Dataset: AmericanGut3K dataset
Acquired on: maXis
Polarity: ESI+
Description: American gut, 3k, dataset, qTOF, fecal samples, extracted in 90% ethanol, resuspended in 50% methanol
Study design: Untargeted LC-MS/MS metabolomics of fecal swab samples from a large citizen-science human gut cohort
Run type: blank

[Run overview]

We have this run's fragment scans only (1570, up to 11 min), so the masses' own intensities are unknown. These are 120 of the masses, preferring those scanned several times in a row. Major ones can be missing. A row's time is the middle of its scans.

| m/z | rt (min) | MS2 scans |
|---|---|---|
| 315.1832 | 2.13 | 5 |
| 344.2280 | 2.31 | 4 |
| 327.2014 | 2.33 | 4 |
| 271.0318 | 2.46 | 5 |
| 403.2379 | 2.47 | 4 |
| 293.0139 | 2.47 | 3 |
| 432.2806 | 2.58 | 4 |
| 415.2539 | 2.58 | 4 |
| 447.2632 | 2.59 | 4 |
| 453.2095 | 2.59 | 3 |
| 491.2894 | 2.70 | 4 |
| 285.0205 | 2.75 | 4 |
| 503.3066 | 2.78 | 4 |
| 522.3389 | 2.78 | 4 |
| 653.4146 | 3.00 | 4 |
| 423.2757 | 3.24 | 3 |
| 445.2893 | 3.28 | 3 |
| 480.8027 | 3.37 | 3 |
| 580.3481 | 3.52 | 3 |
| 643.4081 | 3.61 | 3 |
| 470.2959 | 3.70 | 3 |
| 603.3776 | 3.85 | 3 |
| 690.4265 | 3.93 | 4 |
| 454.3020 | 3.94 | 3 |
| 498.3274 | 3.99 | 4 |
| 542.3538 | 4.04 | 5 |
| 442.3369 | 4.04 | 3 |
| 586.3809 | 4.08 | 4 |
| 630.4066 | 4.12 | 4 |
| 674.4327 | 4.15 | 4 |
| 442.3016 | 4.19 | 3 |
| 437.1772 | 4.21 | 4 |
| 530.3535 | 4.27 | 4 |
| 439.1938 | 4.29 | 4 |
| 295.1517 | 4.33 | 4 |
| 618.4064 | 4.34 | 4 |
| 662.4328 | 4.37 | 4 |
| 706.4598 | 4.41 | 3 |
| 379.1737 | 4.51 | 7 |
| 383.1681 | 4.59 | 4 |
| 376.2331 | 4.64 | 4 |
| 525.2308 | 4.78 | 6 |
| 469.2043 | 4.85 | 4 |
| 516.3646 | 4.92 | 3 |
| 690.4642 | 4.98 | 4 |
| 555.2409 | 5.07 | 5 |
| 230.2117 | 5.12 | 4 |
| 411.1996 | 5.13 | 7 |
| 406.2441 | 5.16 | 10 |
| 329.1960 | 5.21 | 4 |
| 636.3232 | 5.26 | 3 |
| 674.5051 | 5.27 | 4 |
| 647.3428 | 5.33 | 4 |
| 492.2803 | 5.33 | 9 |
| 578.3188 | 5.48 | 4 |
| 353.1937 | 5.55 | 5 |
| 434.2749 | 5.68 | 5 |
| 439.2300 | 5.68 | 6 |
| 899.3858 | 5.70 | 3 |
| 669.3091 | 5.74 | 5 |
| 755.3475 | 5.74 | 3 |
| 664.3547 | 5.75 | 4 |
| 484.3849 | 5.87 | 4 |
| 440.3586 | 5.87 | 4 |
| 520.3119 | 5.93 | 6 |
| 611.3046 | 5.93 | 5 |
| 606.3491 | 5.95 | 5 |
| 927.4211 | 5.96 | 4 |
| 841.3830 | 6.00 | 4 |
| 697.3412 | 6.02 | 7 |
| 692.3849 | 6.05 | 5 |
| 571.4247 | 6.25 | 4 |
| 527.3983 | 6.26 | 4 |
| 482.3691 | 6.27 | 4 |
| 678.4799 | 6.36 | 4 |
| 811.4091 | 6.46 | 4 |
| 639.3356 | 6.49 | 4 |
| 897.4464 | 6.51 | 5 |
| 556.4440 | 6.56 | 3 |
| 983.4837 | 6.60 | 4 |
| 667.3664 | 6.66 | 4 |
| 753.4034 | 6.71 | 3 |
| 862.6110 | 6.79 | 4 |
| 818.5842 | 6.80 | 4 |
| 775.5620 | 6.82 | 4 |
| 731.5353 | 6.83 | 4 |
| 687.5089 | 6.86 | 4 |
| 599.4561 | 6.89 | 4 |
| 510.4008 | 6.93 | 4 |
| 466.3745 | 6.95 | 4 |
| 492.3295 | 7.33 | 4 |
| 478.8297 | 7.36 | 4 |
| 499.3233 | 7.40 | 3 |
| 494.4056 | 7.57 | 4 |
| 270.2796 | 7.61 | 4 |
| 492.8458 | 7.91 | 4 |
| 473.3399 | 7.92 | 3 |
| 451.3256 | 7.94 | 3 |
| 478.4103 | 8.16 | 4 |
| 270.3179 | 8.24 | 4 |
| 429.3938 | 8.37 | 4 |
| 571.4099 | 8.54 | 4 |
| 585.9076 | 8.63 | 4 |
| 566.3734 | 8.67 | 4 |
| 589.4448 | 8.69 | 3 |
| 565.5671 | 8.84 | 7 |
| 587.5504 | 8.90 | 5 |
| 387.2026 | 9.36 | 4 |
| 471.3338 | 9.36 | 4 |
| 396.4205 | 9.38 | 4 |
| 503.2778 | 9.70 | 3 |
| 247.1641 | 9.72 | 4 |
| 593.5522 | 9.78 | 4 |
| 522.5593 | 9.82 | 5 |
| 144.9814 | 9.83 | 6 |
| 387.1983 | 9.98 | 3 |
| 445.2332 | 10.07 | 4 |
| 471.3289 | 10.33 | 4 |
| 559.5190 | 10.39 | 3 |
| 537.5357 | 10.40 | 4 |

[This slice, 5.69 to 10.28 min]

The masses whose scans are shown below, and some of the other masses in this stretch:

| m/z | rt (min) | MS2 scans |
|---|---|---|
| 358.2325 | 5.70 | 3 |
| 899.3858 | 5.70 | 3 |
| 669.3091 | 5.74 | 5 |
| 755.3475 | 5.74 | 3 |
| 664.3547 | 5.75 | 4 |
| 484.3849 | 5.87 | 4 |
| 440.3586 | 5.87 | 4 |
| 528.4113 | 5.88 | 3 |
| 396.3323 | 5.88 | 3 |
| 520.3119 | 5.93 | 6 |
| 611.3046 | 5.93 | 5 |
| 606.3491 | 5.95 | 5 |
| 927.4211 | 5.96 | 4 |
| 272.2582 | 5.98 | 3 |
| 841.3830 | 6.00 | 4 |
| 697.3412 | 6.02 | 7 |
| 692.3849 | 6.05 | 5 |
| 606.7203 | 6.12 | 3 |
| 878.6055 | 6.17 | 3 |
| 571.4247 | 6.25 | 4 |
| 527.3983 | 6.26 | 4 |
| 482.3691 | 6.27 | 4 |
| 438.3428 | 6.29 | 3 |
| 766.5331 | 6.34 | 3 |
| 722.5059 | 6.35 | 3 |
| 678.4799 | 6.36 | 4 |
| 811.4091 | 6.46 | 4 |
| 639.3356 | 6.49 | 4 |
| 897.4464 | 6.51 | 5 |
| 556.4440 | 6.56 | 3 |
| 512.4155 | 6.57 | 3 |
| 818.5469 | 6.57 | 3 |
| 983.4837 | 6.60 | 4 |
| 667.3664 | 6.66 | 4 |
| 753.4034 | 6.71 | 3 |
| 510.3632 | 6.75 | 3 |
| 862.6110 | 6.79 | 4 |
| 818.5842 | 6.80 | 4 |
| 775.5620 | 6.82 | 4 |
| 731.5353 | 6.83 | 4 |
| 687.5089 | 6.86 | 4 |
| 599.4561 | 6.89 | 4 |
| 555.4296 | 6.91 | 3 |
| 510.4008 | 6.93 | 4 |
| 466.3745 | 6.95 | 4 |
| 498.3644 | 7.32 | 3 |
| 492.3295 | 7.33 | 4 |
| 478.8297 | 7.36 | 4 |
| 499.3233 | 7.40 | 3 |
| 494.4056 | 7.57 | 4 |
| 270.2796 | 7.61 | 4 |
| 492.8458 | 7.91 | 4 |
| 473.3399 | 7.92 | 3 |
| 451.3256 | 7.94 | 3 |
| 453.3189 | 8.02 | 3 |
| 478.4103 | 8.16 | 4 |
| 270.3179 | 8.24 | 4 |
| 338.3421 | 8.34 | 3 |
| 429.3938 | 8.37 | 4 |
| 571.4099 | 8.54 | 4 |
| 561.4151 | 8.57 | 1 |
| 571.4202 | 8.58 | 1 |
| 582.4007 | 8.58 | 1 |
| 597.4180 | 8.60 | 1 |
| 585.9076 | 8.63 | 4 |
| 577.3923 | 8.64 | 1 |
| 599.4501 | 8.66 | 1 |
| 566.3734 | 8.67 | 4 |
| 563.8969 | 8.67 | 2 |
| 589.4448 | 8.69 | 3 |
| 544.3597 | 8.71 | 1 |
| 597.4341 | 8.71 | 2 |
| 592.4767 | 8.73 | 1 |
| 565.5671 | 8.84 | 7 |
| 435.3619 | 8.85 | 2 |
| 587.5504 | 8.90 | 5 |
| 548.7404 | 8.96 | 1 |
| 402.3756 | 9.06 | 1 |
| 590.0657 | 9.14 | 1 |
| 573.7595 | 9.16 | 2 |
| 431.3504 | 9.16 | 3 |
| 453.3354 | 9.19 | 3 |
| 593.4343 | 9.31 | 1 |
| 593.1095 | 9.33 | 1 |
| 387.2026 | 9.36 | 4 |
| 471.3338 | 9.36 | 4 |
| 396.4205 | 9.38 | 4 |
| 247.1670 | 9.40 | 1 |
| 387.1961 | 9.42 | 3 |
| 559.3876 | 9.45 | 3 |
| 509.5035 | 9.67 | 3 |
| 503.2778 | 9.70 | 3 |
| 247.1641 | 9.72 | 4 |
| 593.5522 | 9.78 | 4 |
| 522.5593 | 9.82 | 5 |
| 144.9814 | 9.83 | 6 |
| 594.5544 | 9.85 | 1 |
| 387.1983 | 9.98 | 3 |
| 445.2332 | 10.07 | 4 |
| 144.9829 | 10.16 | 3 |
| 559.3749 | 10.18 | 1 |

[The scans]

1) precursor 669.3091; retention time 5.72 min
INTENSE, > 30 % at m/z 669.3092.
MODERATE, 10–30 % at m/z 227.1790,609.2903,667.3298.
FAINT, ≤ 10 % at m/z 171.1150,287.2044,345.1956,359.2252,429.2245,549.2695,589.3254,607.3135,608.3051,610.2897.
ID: Ion formula probably C31H50NaO14+. (p = 0.71).
Peak assignments: 227.1790 C17H23+ | 429.2245 C23H34NaO6+ | 549.2695 C29H41O10+ | 608.3051 C28H48O14+• | 669.3092 C31H50NaO14+ (precursor)

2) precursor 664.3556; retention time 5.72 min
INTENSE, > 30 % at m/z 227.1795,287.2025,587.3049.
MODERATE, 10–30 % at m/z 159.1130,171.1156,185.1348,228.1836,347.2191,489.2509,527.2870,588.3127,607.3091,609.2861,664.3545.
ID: Ion formula probably C31H54NO14+. Another ion of the same compound would help confirm this. (p = 0.76).
Peak assignments: 171.1156 C13H15+ | 227.1795 C17H23+ | 347.2191 C21H31O4+ | 489.2509 C20H41O13+ (loss of C11H13NO) | 587.3049 C29H47O12+ (loss of C2H7NO2) | 588.3127 C29H48O12+• | 664.3545 C31H54NO14+ (precursor)

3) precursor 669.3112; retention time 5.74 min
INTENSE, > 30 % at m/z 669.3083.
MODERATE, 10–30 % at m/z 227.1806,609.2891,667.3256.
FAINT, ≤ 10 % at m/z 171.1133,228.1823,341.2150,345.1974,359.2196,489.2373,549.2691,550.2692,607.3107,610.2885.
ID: Ion formula probably C31H50NaO14+. This scan alone may not settle the call.

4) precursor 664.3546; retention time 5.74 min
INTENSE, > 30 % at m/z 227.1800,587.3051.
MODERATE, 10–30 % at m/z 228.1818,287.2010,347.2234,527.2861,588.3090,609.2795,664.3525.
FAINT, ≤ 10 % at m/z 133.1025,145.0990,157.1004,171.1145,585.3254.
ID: Ion formula probably C31H54NO14+. Another ion of the same compound would help confirm this. (p = 0.72).
Peak assignments: 157.1004 C12H13+ | 227.1800 C17H23+ | 287.2010 C19H27O2+ | 347.2234 C24H29NO+• | 527.2861 C27H43O10+ (loss of C4H11NO4) | 585.3254 C30H49O11+ (loss of CH5NO3) | 587.3051 C29H47O12+ (loss of C2H7NO2) | 664.3525 C31H54NO14+ (precursor)

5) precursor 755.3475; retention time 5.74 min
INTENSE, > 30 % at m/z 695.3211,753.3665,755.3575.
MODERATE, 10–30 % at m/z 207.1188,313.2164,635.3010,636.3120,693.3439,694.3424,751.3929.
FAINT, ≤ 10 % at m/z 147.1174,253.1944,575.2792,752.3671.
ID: Small ions: 147.1174 C11H15+.

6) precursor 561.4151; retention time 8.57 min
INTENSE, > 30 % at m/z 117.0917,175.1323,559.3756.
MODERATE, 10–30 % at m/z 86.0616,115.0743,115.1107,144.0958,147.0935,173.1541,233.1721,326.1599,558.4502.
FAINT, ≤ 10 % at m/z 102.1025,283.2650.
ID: Ion formula probably C34H57O6+. (p = 0.60).
Peak assignments: 115.0743 C6H11O2+ | 115.1107 C7H15O+ | 117.0917 C6H13O2+ | 173.1541 C10H21O2+ | 175.1323 C9H19O3+

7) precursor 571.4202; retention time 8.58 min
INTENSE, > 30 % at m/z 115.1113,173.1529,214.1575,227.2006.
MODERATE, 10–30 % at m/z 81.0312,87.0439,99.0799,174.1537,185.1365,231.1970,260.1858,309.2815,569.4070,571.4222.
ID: Small ions: 87.0439 C4H7O2+.

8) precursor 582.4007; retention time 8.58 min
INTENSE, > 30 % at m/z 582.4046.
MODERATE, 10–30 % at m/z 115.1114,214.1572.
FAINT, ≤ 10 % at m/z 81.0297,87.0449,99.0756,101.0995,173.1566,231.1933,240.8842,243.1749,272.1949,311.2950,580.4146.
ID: Small ions: 87.0449 C4H7O2+.

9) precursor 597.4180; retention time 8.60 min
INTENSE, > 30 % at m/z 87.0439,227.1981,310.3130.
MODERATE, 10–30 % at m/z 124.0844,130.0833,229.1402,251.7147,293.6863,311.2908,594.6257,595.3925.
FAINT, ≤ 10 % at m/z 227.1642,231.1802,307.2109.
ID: Ion formula probably C30H61O11+. This scan alone may not settle the call. Much of the strong signal is not assigned to this ion.

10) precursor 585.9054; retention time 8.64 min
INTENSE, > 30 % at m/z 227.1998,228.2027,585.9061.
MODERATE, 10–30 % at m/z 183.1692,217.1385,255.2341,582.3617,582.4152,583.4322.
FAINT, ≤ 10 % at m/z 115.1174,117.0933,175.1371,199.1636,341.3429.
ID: Not annotated.

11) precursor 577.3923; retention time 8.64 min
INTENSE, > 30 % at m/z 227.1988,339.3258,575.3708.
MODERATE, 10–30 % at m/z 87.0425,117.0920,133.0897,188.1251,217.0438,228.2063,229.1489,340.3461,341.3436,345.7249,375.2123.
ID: Ion formula probably C30H57O10+. This scan alone may not settle the call.

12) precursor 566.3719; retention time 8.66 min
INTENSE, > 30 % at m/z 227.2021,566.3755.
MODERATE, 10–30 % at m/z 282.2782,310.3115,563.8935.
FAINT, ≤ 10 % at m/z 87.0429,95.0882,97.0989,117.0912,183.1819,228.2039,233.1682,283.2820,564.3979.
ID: Small ions: 117.0912 C6H13O2+, 87.0429 C4H7O2+.

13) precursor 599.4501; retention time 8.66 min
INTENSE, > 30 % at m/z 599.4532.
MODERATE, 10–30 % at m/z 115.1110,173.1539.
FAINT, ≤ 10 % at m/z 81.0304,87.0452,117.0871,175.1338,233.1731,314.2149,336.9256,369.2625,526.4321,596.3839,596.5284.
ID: Small ions: 173.1539 C10H21O2+.

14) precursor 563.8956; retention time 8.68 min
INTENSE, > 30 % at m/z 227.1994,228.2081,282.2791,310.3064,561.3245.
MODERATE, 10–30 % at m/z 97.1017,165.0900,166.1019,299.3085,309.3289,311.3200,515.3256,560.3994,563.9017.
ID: Small ions: 97.1017 C7H13+.

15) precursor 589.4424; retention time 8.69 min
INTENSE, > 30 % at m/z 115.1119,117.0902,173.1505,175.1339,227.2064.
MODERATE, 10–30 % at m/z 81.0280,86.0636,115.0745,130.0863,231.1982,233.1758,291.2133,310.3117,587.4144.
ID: Ion formula probably C36H61O6+. This scan alone may not settle the call.

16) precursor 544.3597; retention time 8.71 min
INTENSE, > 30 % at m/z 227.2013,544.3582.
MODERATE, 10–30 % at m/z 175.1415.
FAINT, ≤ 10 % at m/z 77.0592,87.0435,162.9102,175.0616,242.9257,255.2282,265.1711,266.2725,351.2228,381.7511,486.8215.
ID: Small ions: 87.0435 C4H7O2+, 77.0592 C3H9O2+.

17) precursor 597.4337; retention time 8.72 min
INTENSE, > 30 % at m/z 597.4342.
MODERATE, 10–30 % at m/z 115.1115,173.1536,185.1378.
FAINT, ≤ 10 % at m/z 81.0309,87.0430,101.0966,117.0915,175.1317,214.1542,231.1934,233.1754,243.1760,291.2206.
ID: Ion formula probably C32H62NaO8+. Another ion of the same compound would help confirm this. (p = 0.82).
Peak assignments: 81.0309 C3H6NaO+ | 87.0430 C4H7O2+ | 101.0966 C6H13O+ | 115.1115 C7H15O+ | 117.0915 C6H13O2+ | 173.1536 C10H21O2+ | 175.1317 C9H19O3+ | 233.1754 C12H25O4+ | 597.4342 C32H62NaO8+ (precursor)

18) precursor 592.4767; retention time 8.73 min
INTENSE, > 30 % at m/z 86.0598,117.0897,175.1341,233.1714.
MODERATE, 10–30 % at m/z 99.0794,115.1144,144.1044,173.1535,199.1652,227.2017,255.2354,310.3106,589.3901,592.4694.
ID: Ion formula probably C32H66NO8+. This scan alone may not settle the call.

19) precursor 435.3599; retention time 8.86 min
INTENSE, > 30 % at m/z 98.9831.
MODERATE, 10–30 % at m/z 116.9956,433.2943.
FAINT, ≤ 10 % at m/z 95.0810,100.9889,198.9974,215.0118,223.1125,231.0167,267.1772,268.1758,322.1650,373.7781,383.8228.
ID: Tentatively Tris(2-ethylhexyl)phosphate, CCCCC(CC)COP(=O)(OCC(CC)CCCC)OCC(CC)CCCC (C24H51O4P, [M+H]+). (p = 0.65). Likely class: Organic phosphoric acids and derivatives.
Chance of each structure for C24H51O4P [M+H]+: Tris(2-ethylhexyl)phosphate, CCCCC(CC)COP(=O)(OCC(CC)CCCC)OCC(CC)CCCC 0.65 | dodecyl dihexyl phosphate, CCCCCCCCCCCCOP(=O)(OCCCCCC)OCCCCCC 0.05 | other 0.30
Peak assignments: 98.9831 H4O4P+

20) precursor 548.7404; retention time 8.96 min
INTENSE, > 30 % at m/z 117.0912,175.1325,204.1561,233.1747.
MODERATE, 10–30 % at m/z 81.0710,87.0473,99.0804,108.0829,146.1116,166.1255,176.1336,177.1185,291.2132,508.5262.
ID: Small ions: 117.0912 C6H13O2+.

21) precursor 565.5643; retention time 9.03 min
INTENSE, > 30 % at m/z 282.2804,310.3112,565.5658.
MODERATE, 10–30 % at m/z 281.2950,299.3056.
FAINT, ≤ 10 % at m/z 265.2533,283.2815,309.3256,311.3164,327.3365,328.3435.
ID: Likely N-[2-(hexadecanoylamino)ethyl]octadecanamide, CCCCCCCCCCCCCCCCCC(=O)NCCNC(=O)CCCCCCCCCCCCCCC or a close isomer (C36H72N2O2, [M+H]+). (p = 0.73). Likely class: Fatty Acyls.
Peak assignments: 265.2533 C18H33O+ | 281.2950 C18H37N2+ | 282.2804 C18H36NO+ | 299.3056 C18H39N2O+ | 309.3256 C20H41N2+ | 310.3112 C20H40NO+ | 327.3365 C20H43N2O+ | 565.5658 C36H73N2O2+ (precursor)

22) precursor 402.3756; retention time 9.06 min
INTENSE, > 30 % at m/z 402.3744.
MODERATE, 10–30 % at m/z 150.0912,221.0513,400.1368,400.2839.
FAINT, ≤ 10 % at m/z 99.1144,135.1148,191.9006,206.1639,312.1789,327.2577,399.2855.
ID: Ion formula probably C27H48NO+. This scan alone may not settle the call.

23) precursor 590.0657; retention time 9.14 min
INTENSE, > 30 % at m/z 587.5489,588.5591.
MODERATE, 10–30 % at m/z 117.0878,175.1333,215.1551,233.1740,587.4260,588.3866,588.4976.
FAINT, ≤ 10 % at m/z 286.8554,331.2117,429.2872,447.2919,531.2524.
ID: Reads as inorganic or metal-containing ion. This scan alone may not settle the call. (p = 0.78)

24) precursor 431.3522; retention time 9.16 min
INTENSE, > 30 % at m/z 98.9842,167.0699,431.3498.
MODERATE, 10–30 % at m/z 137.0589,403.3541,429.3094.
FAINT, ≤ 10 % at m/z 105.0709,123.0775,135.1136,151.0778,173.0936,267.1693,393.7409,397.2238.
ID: Ion formula probably C28H47O3+.

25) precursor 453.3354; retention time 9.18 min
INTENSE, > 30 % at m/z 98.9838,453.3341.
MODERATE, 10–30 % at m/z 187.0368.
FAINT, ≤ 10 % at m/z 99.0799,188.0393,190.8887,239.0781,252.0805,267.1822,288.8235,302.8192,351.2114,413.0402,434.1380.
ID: Ion formula probably C30H45O3+. This scan alone may not settle the call.

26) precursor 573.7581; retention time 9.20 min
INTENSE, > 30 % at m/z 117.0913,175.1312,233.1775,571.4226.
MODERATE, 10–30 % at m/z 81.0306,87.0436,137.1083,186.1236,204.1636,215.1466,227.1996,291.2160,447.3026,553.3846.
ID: Small ions: 117.0913 C6H13O2+, 87.0436 C4H7O2+.

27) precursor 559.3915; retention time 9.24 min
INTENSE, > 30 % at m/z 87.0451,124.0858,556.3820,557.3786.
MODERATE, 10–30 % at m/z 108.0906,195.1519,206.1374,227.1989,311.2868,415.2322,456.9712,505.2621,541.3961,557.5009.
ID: Unassigned.

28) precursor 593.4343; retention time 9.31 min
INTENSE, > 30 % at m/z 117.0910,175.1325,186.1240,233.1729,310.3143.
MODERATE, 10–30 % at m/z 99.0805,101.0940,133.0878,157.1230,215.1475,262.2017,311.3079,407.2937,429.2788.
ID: Tentatively the lipid HexCer 24:1;O3 (C30H57NO9, [M+NH4]+). This scan alone may not settle the call. (p = 0.67).
Peak assignments: 99.0805 C6H11O+ | 117.0910 C6H13O2+ | 175.1325 C9H19O3+ | 233.1729 C12H25O4+ | 262.2017 C13H28NO4+ | 429.2788 C18H41N2O9+ (loss of C12H20)

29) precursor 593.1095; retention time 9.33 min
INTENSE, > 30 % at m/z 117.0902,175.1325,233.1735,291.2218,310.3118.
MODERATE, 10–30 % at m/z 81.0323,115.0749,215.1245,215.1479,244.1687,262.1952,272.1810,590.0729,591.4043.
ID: Unknown.

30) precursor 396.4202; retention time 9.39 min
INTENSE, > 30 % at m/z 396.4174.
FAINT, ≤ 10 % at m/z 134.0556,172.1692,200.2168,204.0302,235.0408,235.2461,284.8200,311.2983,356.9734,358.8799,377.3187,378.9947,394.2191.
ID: The ion is C26H54NO+. This scan alone may not settle the call.

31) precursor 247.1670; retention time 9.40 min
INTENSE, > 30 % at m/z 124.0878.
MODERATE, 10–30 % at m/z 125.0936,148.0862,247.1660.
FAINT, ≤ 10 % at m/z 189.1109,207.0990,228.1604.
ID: Ion formula probably C12H19N6+. This scan alone may not settle the call.

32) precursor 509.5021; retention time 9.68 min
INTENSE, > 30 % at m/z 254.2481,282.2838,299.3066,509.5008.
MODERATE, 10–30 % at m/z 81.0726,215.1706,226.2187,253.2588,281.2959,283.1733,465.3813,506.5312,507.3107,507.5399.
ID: Ion formula probably C32H65N2O2+. This scan alone may not settle the call.

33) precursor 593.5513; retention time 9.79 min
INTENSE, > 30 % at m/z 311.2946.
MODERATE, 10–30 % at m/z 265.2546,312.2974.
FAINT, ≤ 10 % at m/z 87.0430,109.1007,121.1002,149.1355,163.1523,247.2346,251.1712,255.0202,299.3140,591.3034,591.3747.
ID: Ion formula probably C38H73O4+. (p = 0.86).
Peak assignments: 87.0430 C4H7O2+ | 109.1007 C8H13+ | 121.1002 C9H13+ | 311.2946 C20H39O2+

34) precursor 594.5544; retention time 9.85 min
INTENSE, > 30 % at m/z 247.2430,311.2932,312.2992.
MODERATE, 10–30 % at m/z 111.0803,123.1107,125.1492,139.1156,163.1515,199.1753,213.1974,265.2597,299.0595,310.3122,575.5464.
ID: Ion formula probably C38H73O4+. What was isolated is the M+1 isotope of that ion.

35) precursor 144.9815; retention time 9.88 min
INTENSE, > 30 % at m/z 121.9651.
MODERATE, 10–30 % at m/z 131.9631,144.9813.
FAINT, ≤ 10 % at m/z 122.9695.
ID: Reads as inorganic or metal-containing ion. (p = 0.80)

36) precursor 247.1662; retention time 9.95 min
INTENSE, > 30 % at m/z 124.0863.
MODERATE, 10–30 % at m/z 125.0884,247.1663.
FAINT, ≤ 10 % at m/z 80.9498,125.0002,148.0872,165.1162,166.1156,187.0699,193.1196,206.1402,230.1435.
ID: Ion formula probably C12H19N6+. (p = 0.74).
Peak assignments: 124.0863 C6H10N3+ (loss of C6H9N3) | 148.0872 C8H10N3+ (loss of C4H9N3) | 193.1196 C8H13N6+ (loss of C4H6) | 206.1402 C10H16N5+ (loss of C2H3N) | 247.1663 C12H19N6+ (precursor)

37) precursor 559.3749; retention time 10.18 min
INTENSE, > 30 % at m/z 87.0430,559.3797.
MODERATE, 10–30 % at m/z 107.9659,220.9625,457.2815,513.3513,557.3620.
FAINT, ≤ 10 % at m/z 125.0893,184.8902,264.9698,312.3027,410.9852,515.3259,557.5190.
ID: Small ions: 87.0430 C4H7O2+.

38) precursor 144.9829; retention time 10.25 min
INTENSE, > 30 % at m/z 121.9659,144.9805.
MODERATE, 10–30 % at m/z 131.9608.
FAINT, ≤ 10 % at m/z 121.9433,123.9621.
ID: Reads as inorganic or metal-containing ion. (p = 0.80)

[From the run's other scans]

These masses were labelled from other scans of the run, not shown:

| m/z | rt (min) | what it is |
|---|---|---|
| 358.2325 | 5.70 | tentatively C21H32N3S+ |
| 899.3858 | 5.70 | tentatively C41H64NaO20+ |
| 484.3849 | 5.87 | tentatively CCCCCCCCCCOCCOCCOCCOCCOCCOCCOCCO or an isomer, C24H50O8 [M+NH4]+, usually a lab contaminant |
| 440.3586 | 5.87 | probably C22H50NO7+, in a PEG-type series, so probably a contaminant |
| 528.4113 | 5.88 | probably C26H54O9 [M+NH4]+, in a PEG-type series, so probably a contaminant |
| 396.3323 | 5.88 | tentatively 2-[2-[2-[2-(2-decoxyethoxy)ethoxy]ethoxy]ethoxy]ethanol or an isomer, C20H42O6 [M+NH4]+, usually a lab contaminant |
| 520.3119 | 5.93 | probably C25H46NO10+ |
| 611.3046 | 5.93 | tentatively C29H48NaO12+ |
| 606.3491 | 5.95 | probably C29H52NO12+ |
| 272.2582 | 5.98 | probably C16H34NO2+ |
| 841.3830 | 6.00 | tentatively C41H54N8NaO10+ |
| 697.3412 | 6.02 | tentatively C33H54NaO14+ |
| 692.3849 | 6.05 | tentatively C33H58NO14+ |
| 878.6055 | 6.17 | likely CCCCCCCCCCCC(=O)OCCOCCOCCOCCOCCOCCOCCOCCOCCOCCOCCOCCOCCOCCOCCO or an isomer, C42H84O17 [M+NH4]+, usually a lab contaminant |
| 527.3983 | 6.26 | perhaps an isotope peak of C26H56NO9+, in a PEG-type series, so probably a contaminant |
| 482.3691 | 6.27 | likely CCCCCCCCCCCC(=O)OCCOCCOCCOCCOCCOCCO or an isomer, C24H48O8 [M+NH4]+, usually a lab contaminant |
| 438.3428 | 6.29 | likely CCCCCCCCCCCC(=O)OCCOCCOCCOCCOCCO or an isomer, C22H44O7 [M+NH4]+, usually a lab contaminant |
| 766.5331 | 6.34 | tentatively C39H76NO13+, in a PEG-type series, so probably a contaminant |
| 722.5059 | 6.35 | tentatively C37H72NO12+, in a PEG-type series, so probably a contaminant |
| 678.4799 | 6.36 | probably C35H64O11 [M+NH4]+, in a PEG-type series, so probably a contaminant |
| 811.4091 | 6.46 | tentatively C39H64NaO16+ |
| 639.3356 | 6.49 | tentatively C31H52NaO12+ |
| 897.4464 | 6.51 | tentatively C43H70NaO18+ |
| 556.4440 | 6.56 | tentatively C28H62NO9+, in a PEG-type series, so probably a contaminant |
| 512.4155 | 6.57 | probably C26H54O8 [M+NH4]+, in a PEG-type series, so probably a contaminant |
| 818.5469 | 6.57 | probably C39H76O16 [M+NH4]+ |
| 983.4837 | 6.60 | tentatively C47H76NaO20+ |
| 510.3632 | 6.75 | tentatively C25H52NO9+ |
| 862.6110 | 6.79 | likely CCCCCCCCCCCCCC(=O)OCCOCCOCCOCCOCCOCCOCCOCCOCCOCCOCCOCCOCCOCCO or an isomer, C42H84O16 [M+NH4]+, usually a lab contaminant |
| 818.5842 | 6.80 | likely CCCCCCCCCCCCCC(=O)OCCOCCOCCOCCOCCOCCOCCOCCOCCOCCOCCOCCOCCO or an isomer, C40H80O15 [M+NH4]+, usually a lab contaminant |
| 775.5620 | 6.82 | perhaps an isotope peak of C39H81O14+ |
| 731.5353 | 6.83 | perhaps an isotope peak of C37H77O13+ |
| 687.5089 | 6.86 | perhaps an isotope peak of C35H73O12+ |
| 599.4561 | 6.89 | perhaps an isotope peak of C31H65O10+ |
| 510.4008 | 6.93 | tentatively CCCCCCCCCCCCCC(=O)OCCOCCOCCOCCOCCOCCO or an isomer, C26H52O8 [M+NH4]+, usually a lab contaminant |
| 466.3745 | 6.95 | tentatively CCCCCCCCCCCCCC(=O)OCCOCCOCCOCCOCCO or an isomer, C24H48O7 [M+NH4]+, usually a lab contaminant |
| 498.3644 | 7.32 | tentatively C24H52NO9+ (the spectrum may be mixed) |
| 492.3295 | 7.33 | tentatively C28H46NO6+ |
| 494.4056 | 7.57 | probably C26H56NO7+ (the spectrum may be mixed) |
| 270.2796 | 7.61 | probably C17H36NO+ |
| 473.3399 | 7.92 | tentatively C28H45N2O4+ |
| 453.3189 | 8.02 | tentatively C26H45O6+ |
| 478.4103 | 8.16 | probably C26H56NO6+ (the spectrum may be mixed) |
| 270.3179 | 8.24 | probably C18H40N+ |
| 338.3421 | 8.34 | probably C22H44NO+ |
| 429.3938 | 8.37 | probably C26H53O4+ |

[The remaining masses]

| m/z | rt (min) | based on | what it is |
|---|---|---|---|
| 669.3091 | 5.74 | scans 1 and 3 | tentatively C31H50NaO14+ |
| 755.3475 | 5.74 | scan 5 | no label |
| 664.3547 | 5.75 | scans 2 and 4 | tentatively C31H54NO14+ |
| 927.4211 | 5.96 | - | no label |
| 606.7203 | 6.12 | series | likely an ethoxylated polymer, one of a series 44.026 Da apart in neutral mass |
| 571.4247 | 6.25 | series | likely an ethoxylated polymer, one of a series 44.026 Da apart in neutral mass |
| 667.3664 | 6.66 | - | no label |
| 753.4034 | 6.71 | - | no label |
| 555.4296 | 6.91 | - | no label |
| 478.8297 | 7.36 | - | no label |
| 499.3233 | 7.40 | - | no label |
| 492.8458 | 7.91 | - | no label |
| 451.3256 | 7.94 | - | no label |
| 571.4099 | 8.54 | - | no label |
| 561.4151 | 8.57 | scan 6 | tentatively C34H57O6+ |
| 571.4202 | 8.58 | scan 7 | no label |
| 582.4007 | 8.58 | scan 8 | no label |
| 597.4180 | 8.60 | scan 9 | tentatively C30H61O11+ (the spectrum may be mixed) |
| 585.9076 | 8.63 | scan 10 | no label |
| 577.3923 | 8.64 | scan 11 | tentatively C30H57O10+ |
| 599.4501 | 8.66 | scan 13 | no label |
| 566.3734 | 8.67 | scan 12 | no label |
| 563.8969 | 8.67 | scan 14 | no label |
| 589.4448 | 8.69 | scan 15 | tentatively C36H61O6+ |
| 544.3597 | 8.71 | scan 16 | no label |
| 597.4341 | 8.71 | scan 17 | tentatively C32H62NaO8+ |
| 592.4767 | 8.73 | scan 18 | tentatively C32H66NO8+ |
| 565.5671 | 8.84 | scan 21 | likely N-[2-(hexadecanoylamino)ethyl]octadecanamide or an isomer, C36H72N2O2 [M+H]+, usually a lab contaminant |
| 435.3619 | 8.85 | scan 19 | tentatively Tris(2-ethylhexyl)phosphate, C24H51O4P [M+H]+, usually a lab contaminant |
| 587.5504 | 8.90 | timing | probably [M+Na]+ of the molecule that gives 565.5671 (likely N-[2-(hexadecanoylamino)ethyl]octadecanamide or an isomer), usually a lab contaminant |
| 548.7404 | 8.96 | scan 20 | no label |
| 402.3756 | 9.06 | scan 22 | tentatively C27H48NO+ |
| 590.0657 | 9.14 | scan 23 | probably an inorganic or metal-containing ion |
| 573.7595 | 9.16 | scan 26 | no label |
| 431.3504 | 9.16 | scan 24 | tentatively C28H47O3+ |
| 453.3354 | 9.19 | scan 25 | tentatively C30H45O3+ |
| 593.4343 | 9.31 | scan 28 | tentatively HexCer 24:1;O3, C30H57NO9 [M+NH4]+ |
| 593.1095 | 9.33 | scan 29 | no label |
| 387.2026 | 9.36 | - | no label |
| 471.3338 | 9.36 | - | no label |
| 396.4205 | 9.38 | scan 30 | probably C26H54NO+ |
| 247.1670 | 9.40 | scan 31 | tentatively C12H19N6+ |
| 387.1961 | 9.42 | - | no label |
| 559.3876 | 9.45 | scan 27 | no label |
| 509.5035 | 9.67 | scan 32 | tentatively C32H65N2O2+ |
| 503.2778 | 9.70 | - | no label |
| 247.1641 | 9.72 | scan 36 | tentatively C12H19N6+ |
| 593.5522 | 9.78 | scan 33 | tentatively C38H73O4+ |
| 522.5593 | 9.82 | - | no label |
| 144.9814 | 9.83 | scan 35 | probably an inorganic or metal-containing ion |
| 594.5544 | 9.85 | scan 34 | perhaps an isotope peak of C38H73O4+ |
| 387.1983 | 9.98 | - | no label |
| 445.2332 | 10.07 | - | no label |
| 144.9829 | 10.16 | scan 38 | probably an inorganic or metal-containing ion |
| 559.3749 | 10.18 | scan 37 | no label |

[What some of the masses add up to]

- At 8.84 min, 2 masses probably come from one molecule, likely N-[2-(hexadecanoylamino)ethyl]octadecanamide or an isomer (C36H72N2O2), usually a lab contaminant: 565.5671 [M+H]+ and 587.5504 [M+Na]+.